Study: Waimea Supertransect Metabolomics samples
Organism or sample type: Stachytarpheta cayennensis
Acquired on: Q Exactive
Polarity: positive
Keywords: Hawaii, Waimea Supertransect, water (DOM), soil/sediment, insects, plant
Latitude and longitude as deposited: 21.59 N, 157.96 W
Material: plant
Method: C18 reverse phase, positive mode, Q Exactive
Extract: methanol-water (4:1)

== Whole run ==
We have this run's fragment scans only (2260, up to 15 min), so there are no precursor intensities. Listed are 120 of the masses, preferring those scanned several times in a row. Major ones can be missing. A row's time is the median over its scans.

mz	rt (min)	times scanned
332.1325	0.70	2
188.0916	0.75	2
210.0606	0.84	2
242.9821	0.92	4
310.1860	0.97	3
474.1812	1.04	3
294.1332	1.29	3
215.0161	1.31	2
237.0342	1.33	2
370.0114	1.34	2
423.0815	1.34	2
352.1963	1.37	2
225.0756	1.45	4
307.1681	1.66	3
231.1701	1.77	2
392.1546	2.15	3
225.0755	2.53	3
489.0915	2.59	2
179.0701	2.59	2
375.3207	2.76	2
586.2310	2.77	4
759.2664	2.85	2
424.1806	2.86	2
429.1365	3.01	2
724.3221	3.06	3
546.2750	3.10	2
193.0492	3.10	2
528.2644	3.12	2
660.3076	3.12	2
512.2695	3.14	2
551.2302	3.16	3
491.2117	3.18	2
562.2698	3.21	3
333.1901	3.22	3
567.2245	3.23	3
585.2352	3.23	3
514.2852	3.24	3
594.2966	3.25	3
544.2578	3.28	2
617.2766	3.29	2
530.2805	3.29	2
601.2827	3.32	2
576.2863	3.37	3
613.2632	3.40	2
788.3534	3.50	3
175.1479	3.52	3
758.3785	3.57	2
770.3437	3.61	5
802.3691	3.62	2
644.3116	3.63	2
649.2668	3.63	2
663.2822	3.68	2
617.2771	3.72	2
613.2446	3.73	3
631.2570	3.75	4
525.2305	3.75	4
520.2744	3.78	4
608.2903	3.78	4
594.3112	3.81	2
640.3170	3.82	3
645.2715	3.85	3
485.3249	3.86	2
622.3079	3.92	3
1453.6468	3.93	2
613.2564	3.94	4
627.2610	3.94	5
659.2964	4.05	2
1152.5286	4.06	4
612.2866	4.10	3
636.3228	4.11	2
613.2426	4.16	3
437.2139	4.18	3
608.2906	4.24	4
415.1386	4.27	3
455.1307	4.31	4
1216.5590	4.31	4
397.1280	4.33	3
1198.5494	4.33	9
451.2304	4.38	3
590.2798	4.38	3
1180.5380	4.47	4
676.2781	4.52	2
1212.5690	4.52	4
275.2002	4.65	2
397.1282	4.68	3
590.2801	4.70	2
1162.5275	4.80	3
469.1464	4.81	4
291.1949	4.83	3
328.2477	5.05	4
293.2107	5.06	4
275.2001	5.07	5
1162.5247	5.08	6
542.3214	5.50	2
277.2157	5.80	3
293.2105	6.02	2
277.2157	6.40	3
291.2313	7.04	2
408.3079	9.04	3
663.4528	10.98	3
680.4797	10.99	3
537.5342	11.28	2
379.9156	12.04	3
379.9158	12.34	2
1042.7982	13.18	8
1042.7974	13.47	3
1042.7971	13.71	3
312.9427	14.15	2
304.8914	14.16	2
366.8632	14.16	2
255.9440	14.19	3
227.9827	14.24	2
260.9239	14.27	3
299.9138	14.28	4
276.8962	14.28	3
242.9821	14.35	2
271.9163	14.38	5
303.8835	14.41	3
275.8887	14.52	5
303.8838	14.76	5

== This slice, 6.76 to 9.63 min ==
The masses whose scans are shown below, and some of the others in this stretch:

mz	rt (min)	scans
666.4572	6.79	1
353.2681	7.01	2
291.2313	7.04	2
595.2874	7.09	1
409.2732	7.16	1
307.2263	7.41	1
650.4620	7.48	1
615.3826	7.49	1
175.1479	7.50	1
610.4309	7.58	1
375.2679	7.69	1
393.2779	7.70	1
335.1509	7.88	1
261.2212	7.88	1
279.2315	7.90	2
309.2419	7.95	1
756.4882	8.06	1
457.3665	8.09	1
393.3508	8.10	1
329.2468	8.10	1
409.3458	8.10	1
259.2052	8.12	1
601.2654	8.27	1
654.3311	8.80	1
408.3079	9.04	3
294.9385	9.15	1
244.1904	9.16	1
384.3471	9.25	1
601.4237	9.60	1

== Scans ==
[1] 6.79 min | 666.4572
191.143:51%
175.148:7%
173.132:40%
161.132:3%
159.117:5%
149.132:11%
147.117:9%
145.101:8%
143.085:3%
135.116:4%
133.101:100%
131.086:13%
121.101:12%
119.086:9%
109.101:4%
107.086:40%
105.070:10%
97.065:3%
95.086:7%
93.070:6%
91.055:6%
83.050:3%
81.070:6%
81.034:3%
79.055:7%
Likely formula C37H60O9 ([M+NH4]+, ion C37H64NO9+). Confidence 0.78.
Peak assignments:
191.143: C13H19O+
175.148: C13H19+
173.132: C13H17+
159.117: C12H15+
149.132: C11H17+
147.117: C11H15+
145.101: C11H13+
135.116: C10H15+
133.101: C10H13+
131.086: C10H11+
121.101: C9H13+
119.086: C9H11+
109.101: C8H13+
107.086: C8H11+
105.070: C8H9+
95.086: C7H11+
93.070: C7H9+
91.055: C7H7+
81.070: C6H9+
79.055: C6H7+

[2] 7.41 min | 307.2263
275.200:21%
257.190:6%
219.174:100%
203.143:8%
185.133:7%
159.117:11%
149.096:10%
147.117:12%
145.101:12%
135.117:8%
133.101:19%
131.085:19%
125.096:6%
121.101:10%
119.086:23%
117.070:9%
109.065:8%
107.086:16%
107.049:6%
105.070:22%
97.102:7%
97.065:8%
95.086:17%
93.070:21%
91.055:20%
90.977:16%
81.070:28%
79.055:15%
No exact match. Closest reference: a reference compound, C=CC(C)(O)CCC1=C(C)CC(=O)C2C(C)(C)CCCC12C ([M+H]+ 305.2475), shifted by +1.9793 (+O -CH2). 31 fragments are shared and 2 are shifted. Formula C19H30O3, [M+H]+. The formula is firmer than the structure.
Peak assignments:
219.174: C15H23O+
203.143: C14H19O+
159.117: C12H15+
149.096: C10H13O+
147.117: C11H15+
145.101: C11H13+
135.117: C10H15+
133.101: C10H13+
131.085: C10H11+
125.096: C8H13O+
121.101: C9H13+
119.086: C9H11+
117.070: C9H9+
109.065: C7H9O+
107.086: C8H11+
107.049: C7H7O+
105.070: C8H9+
97.065: C6H9O+
95.086: C7H11+
93.070: C7H9+
91.055: C7H7+
81.070: C6H9+
79.055: C6H7+

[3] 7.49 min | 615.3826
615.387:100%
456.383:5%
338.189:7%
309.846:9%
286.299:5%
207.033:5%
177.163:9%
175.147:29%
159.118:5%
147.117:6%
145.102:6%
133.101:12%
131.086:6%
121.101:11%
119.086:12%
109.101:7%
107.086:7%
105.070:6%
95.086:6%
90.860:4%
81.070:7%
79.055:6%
Fragments with one fitting formula: 147.117 C11H15+, 145.102 C11H13+, 133.101 C10H13+, 131.086 C10H11+, 121.101 C9H13+, 119.086 C9H11+, 109.101 C8H13+, 107.086 C8H11+, 105.070 C8H9+, 95.086 C7H11+, 81.070 C6H9+, 79.055 C6H7+. No confident formula. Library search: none.

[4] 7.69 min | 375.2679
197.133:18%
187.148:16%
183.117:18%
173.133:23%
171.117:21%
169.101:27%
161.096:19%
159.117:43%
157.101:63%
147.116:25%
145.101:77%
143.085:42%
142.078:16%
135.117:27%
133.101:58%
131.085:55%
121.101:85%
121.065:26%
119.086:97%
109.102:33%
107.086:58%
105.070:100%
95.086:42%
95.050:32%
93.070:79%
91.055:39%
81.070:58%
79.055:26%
Best ion formula, uncertain: C27H35O+. Confidence 0.74.
Peak assignments:
197.133: C15H17+
187.148: C14H19+
183.117: C14H15+
173.133: C13H17+
171.117: C13H15+
169.101: C13H13+
161.096: C11H13O+
159.117: C12H15+
157.101: C12H13+
147.116: C11H15+
145.101: C11H13+
143.085: C11H11+
142.078: C11H10+•
135.117: C10H15+
133.101: C10H13+
131.085: C10H11+
121.101: C9H13+
121.065: C8H9O+
119.086: C9H11+
109.102: C8H13+
107.086: C8H11+
105.070: C8H9+
95.086: C7H11+
95.050: C6H7O+
93.070: C7H9+
91.055: C7H7+
81.070: C6H9+
79.055: C6H7+

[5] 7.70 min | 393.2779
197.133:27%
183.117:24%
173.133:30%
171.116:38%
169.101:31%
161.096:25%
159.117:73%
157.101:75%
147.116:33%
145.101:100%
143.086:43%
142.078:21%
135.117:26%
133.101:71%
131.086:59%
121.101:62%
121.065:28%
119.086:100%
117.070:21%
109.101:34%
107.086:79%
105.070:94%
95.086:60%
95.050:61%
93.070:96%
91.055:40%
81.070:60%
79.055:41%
Likely formula C27H36O2 ([M+H]+, ion C27H37O2+). Confidence 0.75. Class: Prenol lipids.
Ranked candidates for C27H36O2 [M+H]+:
3-hydroxy-10'-apo-alpha-carotenal, CC(C=CC=O)=CC=CC=C(C)C=CC=C(C)C=CC1C(C)=CC(O)CC1(C)C 37%
none of these 63%
Peak assignments:
197.133: C15H17+
183.117: C14H15+
173.133: C13H17+
171.116: C13H15+
169.101: C13H13+
161.096: C11H13O+
159.117: C12H15+
157.101: C12H13+
147.116: C11H15+
145.101: C11H13+
143.086: C11H11+
142.078: C11H10+•
135.117: C10H15+
133.101: C10H13+
131.086: C10H11+
121.101: C9H13+
121.065: C8H9O+
119.086: C9H11+
117.070: C9H9+
109.101: C8H13+
107.086: C8H11+
105.070: C8H9+
95.086: C7H11+
95.050: C6H7O+
93.070: C7H9+
91.055: C7H7+
81.070: C6H9+
79.055: C6H7+

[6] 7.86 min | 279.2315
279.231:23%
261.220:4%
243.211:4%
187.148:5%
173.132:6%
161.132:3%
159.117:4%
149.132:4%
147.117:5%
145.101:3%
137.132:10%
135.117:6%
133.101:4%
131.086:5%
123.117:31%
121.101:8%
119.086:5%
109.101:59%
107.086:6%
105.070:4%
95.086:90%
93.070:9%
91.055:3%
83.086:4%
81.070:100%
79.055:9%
FA 18:3, C18H30O2, [M+H]+ (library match).
Peak assignments:
279.231: precursor
243.211: C18H27+
161.132: C12H17+
149.132: C11H17+
147.117: C11H15+
145.101: C11H13+
137.132: C10H17+
135.117: C10H15+
133.101: C10H13+
131.086: C10H11+
123.117: C9H15+
121.101: C9H13+
119.086: C9H11+
109.101: C8H13+
107.086: C8H11+
105.070: C8H9+
95.086: C7H11+
93.070: C7H9+
91.055: C7H7+
83.086: C6H11+
81.070: C6H9+
79.055: C6H7+

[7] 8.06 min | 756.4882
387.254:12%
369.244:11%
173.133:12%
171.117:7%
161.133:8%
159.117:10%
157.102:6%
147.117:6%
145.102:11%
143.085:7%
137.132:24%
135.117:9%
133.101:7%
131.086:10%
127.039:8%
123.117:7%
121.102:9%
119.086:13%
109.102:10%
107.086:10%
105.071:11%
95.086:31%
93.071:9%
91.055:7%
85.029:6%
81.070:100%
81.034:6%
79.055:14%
Likely formula C40H66O12 ([M+NH4]+, ion C40H70NO12+). Confidence 0.90.
Peak assignments:
387.254: C24H35O4+
369.244: C24H33O3+
173.133: C13H17+
171.117: C13H15+
161.133: C12H17+
159.117: C12H15+
157.102: C12H13+
147.117: C11H15+
145.102: C11H13+
143.085: C11H11+
137.132: C10H17+
135.117: C10H15+
133.101: C10H13+
131.086: C10H11+
127.039: C6H7O3+
123.117: C9H15+
121.102: C9H13+
119.086: C9H11+
109.102: C8H13+
107.086: C8H11+
105.071: C8H9+
95.086: C7H11+
93.071: C7H9+
91.055: C7H7+
85.029: C4H5O2+
81.070: C6H9+
81.034: C5H5O+
79.055: C6H7+

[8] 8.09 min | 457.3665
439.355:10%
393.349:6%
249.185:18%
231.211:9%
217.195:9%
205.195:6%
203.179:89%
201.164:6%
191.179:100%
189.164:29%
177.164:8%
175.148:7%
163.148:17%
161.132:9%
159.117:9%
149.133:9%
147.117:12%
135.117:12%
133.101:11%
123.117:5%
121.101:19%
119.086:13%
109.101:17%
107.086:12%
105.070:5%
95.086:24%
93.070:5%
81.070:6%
Likely formula C30H48O3 ([M+H]+, ion C30H49O3+). Confidence 0.94.
Peak assignments:
249.185: C16H25O2+
231.211: C17H27+
217.195: C16H25+
205.195: C15H25+
203.179: C15H23+
201.164: C15H21+
191.179: C14H23+
189.164: C14H21+
177.164: C13H21+
175.148: C13H19+
163.148: C12H19+
161.132: C12H17+
159.117: C12H15+
149.133: C11H17+
147.117: C11H15+
135.117: C10H15+
133.101: C10H13+
123.117: C9H15+
121.101: C9H13+
119.086: C9H11+
109.101: C8H13+
107.086: C8H11+
105.070: C8H9+
95.086: C7H11+
93.070: C7H9+
81.070: C6H9+

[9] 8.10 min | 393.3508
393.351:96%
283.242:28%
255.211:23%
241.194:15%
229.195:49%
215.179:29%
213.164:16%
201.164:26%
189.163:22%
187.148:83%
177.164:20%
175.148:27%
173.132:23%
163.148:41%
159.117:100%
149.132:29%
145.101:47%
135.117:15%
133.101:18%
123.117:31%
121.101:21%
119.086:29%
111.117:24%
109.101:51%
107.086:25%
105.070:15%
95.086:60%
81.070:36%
The ion is C29H45+. Confidence 1.00.
Peak assignments:
393.351: precursor
283.242: C21H31+
255.211: C19H27+
241.194: C18H25+
229.195: C17H25+
215.179: C16H23+
213.164: C16H21+
201.164: C15H21+
187.148: C14H19+
177.164: C13H21+
175.148: C13H19+
173.132: C13H17+
163.148: C12H19+
159.117: C12H15+
149.132: C11H17+
145.101: C11H13+
135.117: C10H15+
133.101: C10H13+
123.117: C9H15+
121.101: C9H13+
119.086: C9H11+
111.117: C8H15+
109.101: C8H13+
107.086: C8H11+
105.070: C8H9+
95.086: C7H11+
81.070: C6H9+

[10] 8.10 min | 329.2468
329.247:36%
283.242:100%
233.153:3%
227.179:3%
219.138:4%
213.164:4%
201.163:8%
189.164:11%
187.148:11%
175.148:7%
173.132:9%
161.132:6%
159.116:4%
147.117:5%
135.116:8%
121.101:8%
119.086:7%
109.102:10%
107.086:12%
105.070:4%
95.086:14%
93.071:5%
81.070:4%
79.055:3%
The ion is C22H33O2+. Confidence 0.99.
Peak assignments:
329.247: precursor
283.242: C21H31+
213.164: C16H21+
201.163: C15H21+
189.164: C14H21+
187.148: C14H19+
175.148: C13H19+
173.132: C13H17+
161.132: C12H17+
159.116: C12H15+
147.117: C11H15+
135.116: C10H15+
121.101: C9H13+
119.086: C9H11+
109.102: C8H13+
107.086: C8H11+
105.070: C8H9+
95.086: C7H11+
93.071: C7H9+

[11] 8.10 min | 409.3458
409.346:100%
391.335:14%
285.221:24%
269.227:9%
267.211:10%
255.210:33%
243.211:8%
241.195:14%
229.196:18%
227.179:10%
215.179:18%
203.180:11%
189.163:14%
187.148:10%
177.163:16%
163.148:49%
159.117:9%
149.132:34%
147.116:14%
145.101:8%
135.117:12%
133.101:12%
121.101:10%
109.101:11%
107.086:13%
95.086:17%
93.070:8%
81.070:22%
The ion is C29H45O+. Confidence 0.90.
Peak assignments:
409.346: precursor
391.335: C29H43+
285.221: C20H29O+
269.227: C20H29+
267.211: C20H27+
255.210: C19H27+
243.211: C18H27+
241.195: C18H25+
229.196: C17H25+
227.179: C17H23+
215.179: C16H23+
203.180: C15H23+
189.163: C14H21+
187.148: C14H19+
177.163: C13H21+
163.148: C12H19+
159.117: C12H15+
149.132: C11H17+
147.116: C11H15+
145.101: C11H13+
135.117: C10H15+
133.101: C10H13+
121.101: C9H13+
109.101: C8H13+
107.086: C8H11+
95.086: C7H11+
93.070: C7H9+
81.070: C6H9+

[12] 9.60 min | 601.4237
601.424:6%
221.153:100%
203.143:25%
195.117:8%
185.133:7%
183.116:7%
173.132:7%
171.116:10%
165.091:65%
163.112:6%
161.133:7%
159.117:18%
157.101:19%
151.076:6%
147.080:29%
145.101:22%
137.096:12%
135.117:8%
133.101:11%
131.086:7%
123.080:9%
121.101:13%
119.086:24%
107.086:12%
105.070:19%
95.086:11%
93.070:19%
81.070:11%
The ion is C40H57O4+. Confidence 1.00. Class: Prenol lipids.
Peak assignments:
601.424: precursor
221.153: C14H21O2+
203.143: C14H19O+
195.117: C15H15+
185.133: C14H17+
183.116: C14H15+
171.116: C13H15+
165.091: C10H13O2+
163.112: C11H15O+
161.133: C12H17+
159.117: C12H15+
157.101: C12H13+
151.076: C9H11O2+
147.080: C10H11O+
145.101: C11H13+
137.096: C9H13O+
135.117: C10H15+
133.101: C10H13+
131.086: C10H11+
123.080: C8H11O+
121.101: C9H13+
119.086: C9H11+
107.086: C8H11+
105.070: C8H9+
95.086: C7H11+
93.070: C7H9+
81.070: C6H9+

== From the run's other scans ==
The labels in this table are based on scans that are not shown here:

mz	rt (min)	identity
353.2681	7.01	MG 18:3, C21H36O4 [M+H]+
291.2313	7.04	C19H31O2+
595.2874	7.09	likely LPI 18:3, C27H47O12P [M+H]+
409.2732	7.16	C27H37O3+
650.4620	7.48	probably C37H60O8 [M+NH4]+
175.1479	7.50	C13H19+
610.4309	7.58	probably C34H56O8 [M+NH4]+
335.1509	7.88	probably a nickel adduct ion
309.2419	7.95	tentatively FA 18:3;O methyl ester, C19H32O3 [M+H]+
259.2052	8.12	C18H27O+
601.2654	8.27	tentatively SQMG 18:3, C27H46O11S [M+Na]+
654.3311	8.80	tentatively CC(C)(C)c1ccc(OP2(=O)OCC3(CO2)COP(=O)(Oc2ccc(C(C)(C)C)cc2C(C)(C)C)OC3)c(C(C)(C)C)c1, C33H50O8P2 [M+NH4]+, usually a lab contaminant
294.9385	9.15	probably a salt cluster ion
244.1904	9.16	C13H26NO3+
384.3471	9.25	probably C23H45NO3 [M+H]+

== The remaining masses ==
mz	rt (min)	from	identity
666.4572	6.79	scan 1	probably C37H60O9 [M+NH4]+
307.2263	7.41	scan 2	probably C19H30O3 [M+H]+
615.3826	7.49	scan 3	no label
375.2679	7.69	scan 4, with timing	probably [M+H-H2O]+ of the molecule that gives 393.2779 (C27H36O2)
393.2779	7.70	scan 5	probably C27H36O2 [M+H]+
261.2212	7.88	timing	probably [M+H-H2O]+ of the molecule that gives 279.2315 (putatively FA 18:3)
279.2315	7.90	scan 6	putatively FA 18:3, C18H30O2 [M+H]+
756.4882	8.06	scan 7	probably C40H66O12 [M+NH4]+
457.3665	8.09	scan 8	probably C30H48O3 [M+H]+
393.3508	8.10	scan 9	C29H45+
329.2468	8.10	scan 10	C22H33O2+
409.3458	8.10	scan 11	C29H45O+
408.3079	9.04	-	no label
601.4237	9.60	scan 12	C40H57O4+

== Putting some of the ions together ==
- At 7.70 min, 2 masses probably come from one molecule, C27H36O2: 393.2779 [M+H]+ and 375.2679 [M+H-H2O]+.
- At 7.90 min, 2 masses probably come from one molecule, putatively FA 18:3 (C18H30O2): 279.2315 [M+H]+ and 261.2212 [M+H-H2O]+.